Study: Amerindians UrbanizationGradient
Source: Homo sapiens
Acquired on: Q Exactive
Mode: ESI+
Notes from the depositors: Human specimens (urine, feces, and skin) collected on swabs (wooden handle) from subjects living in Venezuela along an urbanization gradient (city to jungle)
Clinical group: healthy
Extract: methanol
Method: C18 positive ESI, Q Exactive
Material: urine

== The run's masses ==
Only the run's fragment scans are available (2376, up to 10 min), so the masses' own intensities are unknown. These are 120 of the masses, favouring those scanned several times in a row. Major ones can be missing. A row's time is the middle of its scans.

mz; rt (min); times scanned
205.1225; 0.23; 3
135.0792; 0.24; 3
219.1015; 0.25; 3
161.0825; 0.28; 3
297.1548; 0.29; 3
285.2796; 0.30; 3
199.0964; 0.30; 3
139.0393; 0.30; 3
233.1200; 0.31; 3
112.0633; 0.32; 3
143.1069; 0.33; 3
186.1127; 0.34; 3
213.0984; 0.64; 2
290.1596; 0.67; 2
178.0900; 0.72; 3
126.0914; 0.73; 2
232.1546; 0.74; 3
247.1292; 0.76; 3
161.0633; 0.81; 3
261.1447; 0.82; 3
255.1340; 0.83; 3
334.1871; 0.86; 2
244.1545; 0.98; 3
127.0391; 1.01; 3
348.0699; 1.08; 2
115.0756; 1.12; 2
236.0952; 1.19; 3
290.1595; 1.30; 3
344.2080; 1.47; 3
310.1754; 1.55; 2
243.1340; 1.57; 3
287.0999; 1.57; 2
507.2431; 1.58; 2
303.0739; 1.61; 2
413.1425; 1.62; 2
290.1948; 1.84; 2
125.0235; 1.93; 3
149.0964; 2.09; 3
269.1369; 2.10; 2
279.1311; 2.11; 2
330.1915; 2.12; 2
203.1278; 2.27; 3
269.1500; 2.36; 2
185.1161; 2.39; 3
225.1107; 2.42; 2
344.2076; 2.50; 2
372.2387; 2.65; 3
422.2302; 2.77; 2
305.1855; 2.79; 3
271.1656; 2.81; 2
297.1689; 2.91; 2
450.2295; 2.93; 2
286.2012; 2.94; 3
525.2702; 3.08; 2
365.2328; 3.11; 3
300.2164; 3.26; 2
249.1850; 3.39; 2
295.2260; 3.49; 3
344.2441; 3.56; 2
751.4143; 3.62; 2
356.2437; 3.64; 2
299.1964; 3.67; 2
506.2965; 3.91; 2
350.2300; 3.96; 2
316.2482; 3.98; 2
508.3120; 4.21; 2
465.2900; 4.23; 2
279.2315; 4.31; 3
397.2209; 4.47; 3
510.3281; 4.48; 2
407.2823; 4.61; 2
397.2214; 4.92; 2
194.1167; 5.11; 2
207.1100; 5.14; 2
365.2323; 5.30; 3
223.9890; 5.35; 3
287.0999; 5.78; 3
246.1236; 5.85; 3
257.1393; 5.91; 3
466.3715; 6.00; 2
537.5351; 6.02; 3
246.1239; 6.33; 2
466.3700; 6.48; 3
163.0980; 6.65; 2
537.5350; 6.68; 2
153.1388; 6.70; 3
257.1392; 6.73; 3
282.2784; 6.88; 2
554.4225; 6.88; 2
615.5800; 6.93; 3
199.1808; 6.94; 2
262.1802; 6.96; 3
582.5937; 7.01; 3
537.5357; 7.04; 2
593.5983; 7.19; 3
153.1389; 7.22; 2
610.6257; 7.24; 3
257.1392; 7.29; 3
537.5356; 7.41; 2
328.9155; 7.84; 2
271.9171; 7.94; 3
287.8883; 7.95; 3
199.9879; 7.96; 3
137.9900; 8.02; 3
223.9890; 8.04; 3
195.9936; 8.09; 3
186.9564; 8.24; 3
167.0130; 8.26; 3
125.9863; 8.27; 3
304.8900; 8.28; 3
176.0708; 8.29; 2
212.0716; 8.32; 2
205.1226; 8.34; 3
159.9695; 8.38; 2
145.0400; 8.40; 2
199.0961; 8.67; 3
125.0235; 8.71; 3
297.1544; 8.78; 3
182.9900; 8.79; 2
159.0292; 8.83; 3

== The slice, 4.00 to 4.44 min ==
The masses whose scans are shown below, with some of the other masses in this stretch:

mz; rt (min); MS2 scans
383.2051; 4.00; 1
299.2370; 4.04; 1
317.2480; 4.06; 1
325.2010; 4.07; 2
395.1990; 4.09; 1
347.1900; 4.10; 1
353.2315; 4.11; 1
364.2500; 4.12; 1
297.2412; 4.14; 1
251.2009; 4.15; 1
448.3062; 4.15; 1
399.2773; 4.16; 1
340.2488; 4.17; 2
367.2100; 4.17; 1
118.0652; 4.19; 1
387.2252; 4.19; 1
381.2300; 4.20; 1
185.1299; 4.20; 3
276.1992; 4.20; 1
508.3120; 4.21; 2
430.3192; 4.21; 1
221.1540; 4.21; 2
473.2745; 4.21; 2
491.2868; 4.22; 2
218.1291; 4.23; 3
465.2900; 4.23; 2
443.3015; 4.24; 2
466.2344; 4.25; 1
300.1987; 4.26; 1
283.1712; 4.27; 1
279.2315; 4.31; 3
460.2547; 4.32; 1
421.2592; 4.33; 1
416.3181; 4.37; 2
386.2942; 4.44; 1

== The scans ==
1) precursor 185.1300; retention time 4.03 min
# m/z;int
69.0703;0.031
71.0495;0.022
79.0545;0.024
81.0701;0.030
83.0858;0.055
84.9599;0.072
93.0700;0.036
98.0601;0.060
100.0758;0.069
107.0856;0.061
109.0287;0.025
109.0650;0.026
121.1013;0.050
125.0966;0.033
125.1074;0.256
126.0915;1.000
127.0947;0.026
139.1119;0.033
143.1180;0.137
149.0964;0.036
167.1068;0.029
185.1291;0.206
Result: Small ions: 143.1180 C7H15N2O+, 126.0915 C7H12NO+, 125.1074 C7H13N2+, 121.1013 C9H13+, 107.0856 C8H11+, 100.0758 C5H10NO+, 98.0601 C5H8NO+, 83.0858 C6H11+.

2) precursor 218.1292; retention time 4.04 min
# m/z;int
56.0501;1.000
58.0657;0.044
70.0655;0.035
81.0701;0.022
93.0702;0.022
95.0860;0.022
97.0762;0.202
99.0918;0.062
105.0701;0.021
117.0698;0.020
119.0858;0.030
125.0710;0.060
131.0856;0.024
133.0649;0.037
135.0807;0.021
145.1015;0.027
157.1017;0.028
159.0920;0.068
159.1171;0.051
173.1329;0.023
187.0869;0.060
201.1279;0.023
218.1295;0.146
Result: Likely Noramidopyrine, CNc1c(C)n(C)n(-c2ccccc2)c1=O (C12H15N3O, [M+H]+). Class: Azoles.
Chance of each structure for C12H15N3O [M+H]+:
  Noramidopyrine, CNc1c(C)n(C)n(-c2ccccc2)c1=O: 76%
  not listed: 24%
Peaks:
  56.0501 = C3H6N+
  58.0657 = C3H8N+
  97.0762 = C5H9N2+
  99.0918 = C5H11N2+
  125.0710 = C6H9N2O+ (C6H7N lost)
  159.0920 = C10H11N2+ (C2H5NO lost)
  187.0869 = C11H11N2O+ (CH5N lost)
  218.1295 = C12H16N3O+ (precursor)

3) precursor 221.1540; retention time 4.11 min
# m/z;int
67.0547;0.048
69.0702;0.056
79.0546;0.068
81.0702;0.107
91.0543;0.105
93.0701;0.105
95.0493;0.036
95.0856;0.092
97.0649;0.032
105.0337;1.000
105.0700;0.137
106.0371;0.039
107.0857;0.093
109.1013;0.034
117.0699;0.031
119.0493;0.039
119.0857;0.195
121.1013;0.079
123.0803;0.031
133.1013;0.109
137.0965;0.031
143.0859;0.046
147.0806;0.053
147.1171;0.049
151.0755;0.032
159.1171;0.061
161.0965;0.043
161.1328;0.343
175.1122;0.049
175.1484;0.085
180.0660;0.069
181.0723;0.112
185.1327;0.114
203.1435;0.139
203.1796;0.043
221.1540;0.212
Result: Ion formula C14H21O2+; adduct and structure open.
Peaks:
  67.0547 = C5H7+
  69.0702 = C5H9+
  79.0546 = C6H7+
  81.0702 = C6H9+
  91.0543 = C7H7+
  93.0701 = C7H9+
  95.0856 = C7H11+
  105.0337 = C7H5O+
  105.0700 = C8H9+
  107.0857 = C8H11+
  119.0857 = C9H11+
  121.1013 = C9H13+
  133.1013 = C10H13+ (C4H8O2 lost)
  143.0859 = C11H11+
  147.0806 = C10H11O+ (C4H10O lost)
  147.1171 = C11H15+ (C3H6O2 lost)
  159.1171 = C12H15+ (C2H6O2 lost)
  161.0965 = C11H13O+ (C3H8O lost)
  161.1328 = C12H17+ (C2H4O2 lost)
  175.1122 = C12H15O+ (C2H6O lost)
  175.1484 = C13H19+ (CH2O2 lost)
  185.1327 = C14H17+ (2 H2O lost)
  203.1435 = C14H19O+ (H2O lost)
  221.1540 = C14H21O2+ (precursor)

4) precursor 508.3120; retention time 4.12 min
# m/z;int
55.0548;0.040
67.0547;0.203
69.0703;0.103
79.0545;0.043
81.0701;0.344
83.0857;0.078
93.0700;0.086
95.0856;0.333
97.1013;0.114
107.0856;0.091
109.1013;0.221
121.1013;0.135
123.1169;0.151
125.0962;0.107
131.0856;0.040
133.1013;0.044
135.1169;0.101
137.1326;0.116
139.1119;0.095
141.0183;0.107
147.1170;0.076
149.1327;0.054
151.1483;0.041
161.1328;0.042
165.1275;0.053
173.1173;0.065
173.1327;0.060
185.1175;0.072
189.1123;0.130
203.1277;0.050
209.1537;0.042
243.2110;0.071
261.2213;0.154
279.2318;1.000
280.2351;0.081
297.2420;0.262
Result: C24H46NO10+; most likely C24H42O10 as [M+NH4]+. No structure assigned. Class: Fatty Acyls.
Chance of each structure for C24H42O10 [M+NH4]+:
  12-Hydroxy-13-O-glucuronoside-octadec-9Z-enoate, CCCCCC(O)C(CC=CCCCCCCCC(=O)O)OC1OC(C(=O)O)C(O)C(O)C1O: 11%
  12-O-Glucuronoside-13-hydroxyoctadec-9Z-enoate, CCCCCC(OC1OC(C(=O)O)C(O)C(O)C1O)C(O)CC=CCCCCCCCC(=O)O: 11%
  9-Hydroxy-10-O-glucuronoside-12Z-octadecenoate, CCCCCC=CCC(OC1OC(C(=O)O)C(O)C(O)C1O)C(O)CCCCCCCC(=O)O: 6%
  10-Hydroxy-octadec-12Z-enoate-9-glucuronide, CCCCCC=CCC(O)C(CCCCCCCC(=O)O)OC1OC(C(=O)O)C(O)C(O)C1O: 4%
  not listed: 68%
Peaks:
  67.0547 = C5H7+
  69.0703 = C5H9+
  79.0545 = C6H7+
  81.0701 = C6H9+
  83.0857 = C6H11+
  93.0700 = C7H9+
  95.0856 = C7H11+
  97.1013 = C7H13+
  107.0856 = C8H11+
  109.1013 = C8H13+
  121.1013 = C9H13+
  123.1169 = C9H15+
  125.0962 = C8H13O+
  131.0856 = C10H11+
  133.1013 = C10H13+
  135.1169 = C10H15+
  137.1326 = C10H17+
  139.1119 = C9H15O+
  141.0183 = C6H5O4+
  147.1170 = C11H15+
  149.1327 = C11H17+
  151.1483 = C11H19+
  161.1328 = C12H17+
  165.1275 = C11H17O+
  173.1173 = C9H17O3+
  173.1327 = C13H17+
  185.1175 = C10H17O3+
  189.1123 = C9H17O4+
  203.1277 = C10H19O4+
  209.1537 = C13H21O2+
  243.2110 = C18H27+
  261.2213 = C18H29O+
  279.2318 = C18H31O2+
  297.2420 = C18H33O3+

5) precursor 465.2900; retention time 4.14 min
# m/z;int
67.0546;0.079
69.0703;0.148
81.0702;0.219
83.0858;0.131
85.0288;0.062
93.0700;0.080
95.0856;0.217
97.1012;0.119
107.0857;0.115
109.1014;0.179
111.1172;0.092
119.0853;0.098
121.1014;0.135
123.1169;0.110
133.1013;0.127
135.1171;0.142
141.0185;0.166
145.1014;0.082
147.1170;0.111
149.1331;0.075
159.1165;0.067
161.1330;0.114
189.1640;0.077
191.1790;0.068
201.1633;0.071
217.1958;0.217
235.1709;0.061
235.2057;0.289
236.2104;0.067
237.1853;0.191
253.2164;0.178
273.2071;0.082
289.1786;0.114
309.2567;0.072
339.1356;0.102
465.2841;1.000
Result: Small ions: 161.1330 C12H17+, 159.1165 C12H15+, 149.1331 C11H17+, 147.1170 C11H15+, 145.1014 C11H13+, 135.1171 C10H15+, 133.1013 C10H13+, 123.1169 C9H15+, 121.1014 C9H13+, 119.0853 C9H11+, 111.1172 C8H15+, 109.1014 C8H13+, 107.0857 C8H11+, 97.1012 C7H13+, 95.0856 C7H11+, 93.0700 C7H9+, 85.0288 C4H5O2+, 83.0858 C6H11+, 81.0702 C6H9+, 69.0703 C5H9+, 67.0546 C5H7+. Ranked ion formulas (unconfirmed): C24H41N4O3S+ 0.08.

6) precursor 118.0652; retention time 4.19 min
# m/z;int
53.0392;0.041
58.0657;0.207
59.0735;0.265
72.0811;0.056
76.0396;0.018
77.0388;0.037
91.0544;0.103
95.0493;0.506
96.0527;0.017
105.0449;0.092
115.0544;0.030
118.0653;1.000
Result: Ion formula C8H8N+; adduct and structure open.

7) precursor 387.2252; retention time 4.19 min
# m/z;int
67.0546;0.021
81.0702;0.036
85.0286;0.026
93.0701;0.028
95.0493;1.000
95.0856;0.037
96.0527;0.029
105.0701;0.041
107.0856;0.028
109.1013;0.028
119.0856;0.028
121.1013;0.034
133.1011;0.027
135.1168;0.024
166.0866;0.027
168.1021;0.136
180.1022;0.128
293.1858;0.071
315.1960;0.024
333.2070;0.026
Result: C22H31N2O4+; most likely C22H30N2O4 as [M+H]+. No structure assigned.
Peaks:
  95.0493 = C6H7O+
  105.0701 = C8H9+
  168.1021 = C9H14NO2+
  180.1022 = C10H14NO2+
  293.1858 = C16H25N2O3+ (C6H6O lost)

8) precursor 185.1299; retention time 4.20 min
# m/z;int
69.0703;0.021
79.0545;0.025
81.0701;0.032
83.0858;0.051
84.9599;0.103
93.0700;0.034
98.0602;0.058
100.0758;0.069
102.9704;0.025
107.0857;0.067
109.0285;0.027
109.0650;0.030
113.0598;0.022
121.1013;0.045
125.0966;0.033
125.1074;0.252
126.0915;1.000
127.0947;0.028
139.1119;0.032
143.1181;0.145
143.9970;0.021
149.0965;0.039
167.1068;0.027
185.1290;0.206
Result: C9H17N2O2+; most likely C9H16N2O2 as [M+H]+. No structure assigned.
Chance of each structure for C9H16N2O2 [M+H]+:
  N-[3-(2-oxopyrrolidin-1-yl)propyl]acetamide, CC(=O)NCCCN1CCCC1=O: 35%
  not listed: 65%
Peaks:
  83.0858 = C6H11+
  98.0602 = C5H8NO+ (C4H9NO lost)
  100.0758 = C5H10NO+ (C4H7NO lost)
  107.0857 = C8H11+ (CH6N2O2 lost)
  125.1074 = C7H13N2+ (C2H4O2 lost)
  126.0915 = C7H12NO+ (C2H5NO lost)
  143.1181 = C7H15N2O+ (C2H2O lost)
  185.1290 = C9H17N2O2+ (precursor)

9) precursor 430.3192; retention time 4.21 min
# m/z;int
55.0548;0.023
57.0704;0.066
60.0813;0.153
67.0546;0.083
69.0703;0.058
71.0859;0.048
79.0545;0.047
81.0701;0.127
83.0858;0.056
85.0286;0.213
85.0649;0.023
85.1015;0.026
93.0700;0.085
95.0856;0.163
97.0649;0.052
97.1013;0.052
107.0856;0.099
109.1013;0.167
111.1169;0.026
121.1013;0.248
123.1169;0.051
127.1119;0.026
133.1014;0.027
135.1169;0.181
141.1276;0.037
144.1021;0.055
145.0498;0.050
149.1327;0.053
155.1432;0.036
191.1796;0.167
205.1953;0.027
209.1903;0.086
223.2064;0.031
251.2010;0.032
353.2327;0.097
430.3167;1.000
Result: C23H44NO6+; most likely C23H43NO6 as [M+H]+. No structure assigned. Class: Fatty Acyls.
Peaks:
  55.0548 = C4H7+
  57.0704 = C4H9+
  60.0813 = C3H10N+
  67.0546 = C5H7+
  69.0703 = C5H9+
  71.0859 = C5H11+
  79.0545 = C6H7+
  81.0701 = C6H9+
  83.0858 = C6H11+
  85.0286 = C4H5O2+
  85.0649 = C5H9O+
  85.1015 = C6H13+
  93.0700 = C7H9+
  95.0856 = C7H11+
  97.0649 = C6H9O+
  97.1013 = C7H13+
  107.0856 = C8H11+
  109.1013 = C8H13+
  111.1169 = C8H15+
  121.1013 = C9H13+
  123.1169 = C9H15+
  127.1119 = C8H15O+
  133.1014 = C10H13+
  135.1169 = C10H15+
  141.1276 = C9H17O+
  144.1021 = C7H14NO2+
  145.0498 = C6H9O4+
  149.1327 = C11H17+
  155.1432 = C10H19O+
  191.1796 = C14H23+
  205.1953 = C15H25+
  209.1903 = C14H25O+
  223.2064 = C15H27O+
  251.2010 = C16H27O2+
  353.2327 = C20H33O5+
  430.3167 = C23H44NO6+ (precursor)

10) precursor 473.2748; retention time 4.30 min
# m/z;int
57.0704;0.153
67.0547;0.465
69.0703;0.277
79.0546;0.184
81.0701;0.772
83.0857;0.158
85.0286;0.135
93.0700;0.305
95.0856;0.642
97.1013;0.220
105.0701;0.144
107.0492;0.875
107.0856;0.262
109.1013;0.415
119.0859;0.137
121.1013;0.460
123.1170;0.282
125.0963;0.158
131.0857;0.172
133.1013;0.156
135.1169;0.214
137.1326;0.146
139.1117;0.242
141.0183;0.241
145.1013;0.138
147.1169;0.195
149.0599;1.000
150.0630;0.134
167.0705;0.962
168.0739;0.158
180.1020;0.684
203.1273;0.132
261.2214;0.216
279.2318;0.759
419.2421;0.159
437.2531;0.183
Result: Ion formula probably C24H41O9+. This ion alone may not settle the call.
Peaks:
  57.0704 = C4H9+
  67.0547 = C5H7+
  69.0703 = C5H9+
  79.0546 = C6H7+
  81.0701 = C6H9+
  83.0857 = C6H11+
  85.0286 = C4H5O2+
  93.0700 = C7H9+
  95.0856 = C7H11+
  97.1013 = C7H13+
  105.0701 = C8H9+
  107.0492 = C7H7O+
  107.0856 = C8H11+
  109.1013 = C8H13+
  119.0859 = C9H11+
  121.1013 = C9H13+
  123.1170 = C9H15+
  125.0963 = C8H13O+
  131.0857 = C10H11+
  133.1013 = C10H13+
  135.1169 = C10H15+
  137.1326 = C10H17+
  139.1117 = C9H15O+
  141.0183 = C6H5O4+
  145.1013 = C11H13+
  147.1169 = C11H15+
  149.0599 = C9H9O2+
  167.0705 = C9H11O3+
  203.1273 = C10H19O4+
  261.2214 = C18H29O+
  279.2318 = C18H31O2+
  419.2421 = C24H35O6+ (3 H2O lost)
  437.2531 = C24H37O7+ (2 H2O lost)

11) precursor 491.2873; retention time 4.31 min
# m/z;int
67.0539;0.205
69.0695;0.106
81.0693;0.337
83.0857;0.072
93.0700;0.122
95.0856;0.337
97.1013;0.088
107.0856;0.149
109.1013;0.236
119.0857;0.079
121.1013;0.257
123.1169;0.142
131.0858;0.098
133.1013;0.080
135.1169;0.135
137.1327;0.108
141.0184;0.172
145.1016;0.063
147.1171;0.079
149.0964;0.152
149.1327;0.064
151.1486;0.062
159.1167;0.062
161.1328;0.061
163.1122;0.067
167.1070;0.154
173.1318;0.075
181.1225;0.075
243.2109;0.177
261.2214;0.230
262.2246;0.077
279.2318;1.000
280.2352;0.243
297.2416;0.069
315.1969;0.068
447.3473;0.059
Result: Appears at about the same time as scan 4, and together they fit one molecule, C24H42O10, as [M+NH4]+ there and [M+H]+ here. The ion is then C24H43O10+.
Chance of each structure for C24H42O10 [M+H]+:
  9-Hydroxy-10-O-glucuronoside-12Z-octadecenoate, CCCCCC=CCC(OC1OC(C(=O)O)C(O)C(O)C1O)C(O)CCCCCCCC(=O)O: 10%
  12-Hydroxy-13-O-glucuronoside-octadec-9Z-enoate, CCCCCC(O)C(CC=CCCCCCCCC(=O)O)OC1OC(C(=O)O)C(O)C(O)C1O: 8%
  12-O-Glucuronoside-13-hydroxyoctadec-9Z-enoate, CCCCCC(OC1OC(C(=O)O)C(O)C(O)C1O)C(O)CC=CCCCCCCCC(=O)O: 8%
  not listed: 74%
Peaks:
  67.0539 = C5H7+
  69.0695 = C5H9+
  81.0693 = C6H9+
  83.0857 = C6H11+
  93.0700 = C7H9+
  95.0856 = C7H11+
  97.1013 = C7H13+
  107.0856 = C8H11+
  109.1013 = C8H13+
  119.0857 = C9H11+
  121.1013 = C9H13+
  123.1169 = C9H15+
  131.0858 = C10H11+
  133.1013 = C10H13+
  135.1169 = C10H15+
  137.1327 = C10H17+
  141.0184 = C6H5O4+
  145.1016 = C11H13+
  147.1171 = C11H15+
  149.0964 = C10H13O+
  149.1327 = C11H17+
  151.1486 = C11H19+
  159.1167 = C12H15+
  161.1328 = C12H17+
  163.1122 = C11H15O+
  167.1070 = C10H15O2+
  173.1318 = C13H17+
  181.1225 = C11H17O2+
  243.2109 = C18H27+
  261.2214 = C18H29O+
  279.2318 = C18H31O2+
  297.2416 = C18H33O3+

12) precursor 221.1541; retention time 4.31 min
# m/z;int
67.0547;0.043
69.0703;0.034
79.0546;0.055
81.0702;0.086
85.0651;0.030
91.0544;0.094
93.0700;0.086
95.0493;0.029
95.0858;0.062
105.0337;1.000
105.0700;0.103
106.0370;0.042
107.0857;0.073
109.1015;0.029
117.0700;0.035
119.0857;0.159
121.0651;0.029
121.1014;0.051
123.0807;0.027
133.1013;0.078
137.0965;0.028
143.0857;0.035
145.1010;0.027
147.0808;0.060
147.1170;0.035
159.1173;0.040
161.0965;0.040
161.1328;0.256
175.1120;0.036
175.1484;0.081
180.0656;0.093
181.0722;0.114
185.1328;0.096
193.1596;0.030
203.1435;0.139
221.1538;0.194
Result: Ion formula C14H21O2+; adduct and structure open.
Peaks:
  67.0547 = C5H7+
  79.0546 = C6H7+
  81.0702 = C6H9+
  91.0544 = C7H7+
  93.0700 = C7H9+
  95.0858 = C7H11+
  105.0337 = C7H5O+
  105.0700 = C8H9+
  107.0857 = C8H11+
  119.0857 = C9H11+
  121.1014 = C9H13+
  133.1013 = C10H13+ (C4H8O2 lost)
  147.0808 = C10H11O+ (C4H10O lost)
  161.1328 = C12H17+ (C2H4O2 lost)
  175.1484 = C13H19+ (CH2O2 lost)
  185.1328 = C14H17+ (2 H2O lost)
  203.1435 = C14H19O+ (H2O lost)
  221.1538 = C14H21O2+ (precursor)

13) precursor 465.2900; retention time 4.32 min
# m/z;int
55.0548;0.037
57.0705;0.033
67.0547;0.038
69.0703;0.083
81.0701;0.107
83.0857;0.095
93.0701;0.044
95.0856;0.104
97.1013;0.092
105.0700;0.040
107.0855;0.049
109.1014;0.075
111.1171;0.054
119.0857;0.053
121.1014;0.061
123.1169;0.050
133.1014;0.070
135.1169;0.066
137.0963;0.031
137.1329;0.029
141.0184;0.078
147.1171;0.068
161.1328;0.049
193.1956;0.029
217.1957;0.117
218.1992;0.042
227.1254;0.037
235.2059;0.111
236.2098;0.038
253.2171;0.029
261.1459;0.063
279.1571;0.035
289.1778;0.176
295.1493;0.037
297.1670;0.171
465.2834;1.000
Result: Ion formula probably C22H42NO9+. The selected precursor is its M+1 isotope peak.

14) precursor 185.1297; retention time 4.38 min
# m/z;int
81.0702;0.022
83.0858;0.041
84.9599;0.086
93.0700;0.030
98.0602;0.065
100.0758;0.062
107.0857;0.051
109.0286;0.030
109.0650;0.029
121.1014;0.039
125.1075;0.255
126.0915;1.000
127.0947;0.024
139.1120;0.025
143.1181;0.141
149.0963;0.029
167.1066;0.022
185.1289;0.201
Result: Tentatively N-[3-(2-oxopyrrolidin-1-yl)propyl]acetamide, CC(=O)NCCCN1CCCC1=O or a related isomer (C9H16N2O2, [M+H]+). Class: Pyrrolidines.
Chance of each structure for C9H16N2O2 [M+H]+:
  N-[3-(2-oxopyrrolidin-1-yl)propyl]acetamide, CC(=O)NCCCN1CCCC1=O: 46%
  not listed: 54%
Peaks:
  83.0858 = C6H11+
  98.0602 = C5H8NO+ (C4H9NO lost)
  100.0758 = C5H10NO+ (C4H7NO lost)
  107.0857 = C8H11+ (CH6N2O2 lost)
  125.1075 = C7H13N2+ (C2H4O2 lost)
  126.0915 = C7H12NO+ (C2H5NO lost)
  143.1181 = C7H15N2O+ (C2H2O lost)
  185.1289 = C9H17N2O2+ (precursor)

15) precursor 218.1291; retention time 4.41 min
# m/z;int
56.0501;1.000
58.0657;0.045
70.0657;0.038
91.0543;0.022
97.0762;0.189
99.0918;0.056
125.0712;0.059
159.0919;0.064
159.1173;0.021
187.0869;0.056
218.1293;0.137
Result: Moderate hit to Noramidopyrine, O=c1c(NC)c(C)n(C)n1-c1ccccc1; C12H15N3O as [M+H]+. The formula is firmer than the structure. (Organoheterocyclic compounds > Azoles).
Peaks:
  56.0501 = C3H6N+
  58.0657 = C3H8N+
  70.0657 = C4H8N+
  97.0762 = C5H9N2+
  159.0919 = C10H11N2+ (C2H5NO lost)
  218.1293 = C12H16N3O+ (precursor)

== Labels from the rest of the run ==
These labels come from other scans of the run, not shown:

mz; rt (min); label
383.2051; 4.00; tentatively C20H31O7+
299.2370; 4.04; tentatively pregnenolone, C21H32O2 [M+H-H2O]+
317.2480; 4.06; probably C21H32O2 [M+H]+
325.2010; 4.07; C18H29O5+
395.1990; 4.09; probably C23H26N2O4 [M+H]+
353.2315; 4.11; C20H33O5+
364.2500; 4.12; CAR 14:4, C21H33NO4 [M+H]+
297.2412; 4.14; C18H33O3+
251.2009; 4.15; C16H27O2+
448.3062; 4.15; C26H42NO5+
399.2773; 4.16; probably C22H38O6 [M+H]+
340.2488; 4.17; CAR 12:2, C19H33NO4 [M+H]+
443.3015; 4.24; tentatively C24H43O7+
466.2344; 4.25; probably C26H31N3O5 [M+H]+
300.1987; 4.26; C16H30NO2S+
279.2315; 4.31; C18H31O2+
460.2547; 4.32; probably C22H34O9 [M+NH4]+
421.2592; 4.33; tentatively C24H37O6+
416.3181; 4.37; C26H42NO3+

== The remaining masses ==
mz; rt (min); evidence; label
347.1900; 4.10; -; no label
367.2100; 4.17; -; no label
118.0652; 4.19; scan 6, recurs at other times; probably C8H8N+ (perhaps background, or a peak's tail)
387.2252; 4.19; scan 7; probably C22H30N2O4 [M+H]+
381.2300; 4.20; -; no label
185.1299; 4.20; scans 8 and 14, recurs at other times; tentatively N-[3-(2-oxopyrrolidin-1-yl)propyl]acetamide or an isomer, C9H16N2O2 [M+H]+ (perhaps background, or a peak's tail)
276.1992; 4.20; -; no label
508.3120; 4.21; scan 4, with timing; probably [M+NH4]+ of the molecule that gives 491.2868 (C24H42O10)
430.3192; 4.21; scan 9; probably C23H43NO6 [M+H]+
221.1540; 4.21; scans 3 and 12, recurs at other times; C14H21O2+ (perhaps background, or a peak's tail)
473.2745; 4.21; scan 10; tentatively C24H41O9+
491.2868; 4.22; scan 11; probably C24H42O10 [M+H]+
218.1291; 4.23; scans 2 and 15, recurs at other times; likely Noramidopyrine, C12H15N3O [M+H]+ (perhaps background, or a peak's tail)
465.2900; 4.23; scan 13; perhaps an isotope peak of C22H42NO9+
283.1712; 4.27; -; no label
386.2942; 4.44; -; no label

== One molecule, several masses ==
- At 4.22 min, 2 masses probably come from one molecule, C24H42O10: 491.2868 [M+H]+ and 508.3120 [M+NH4]+.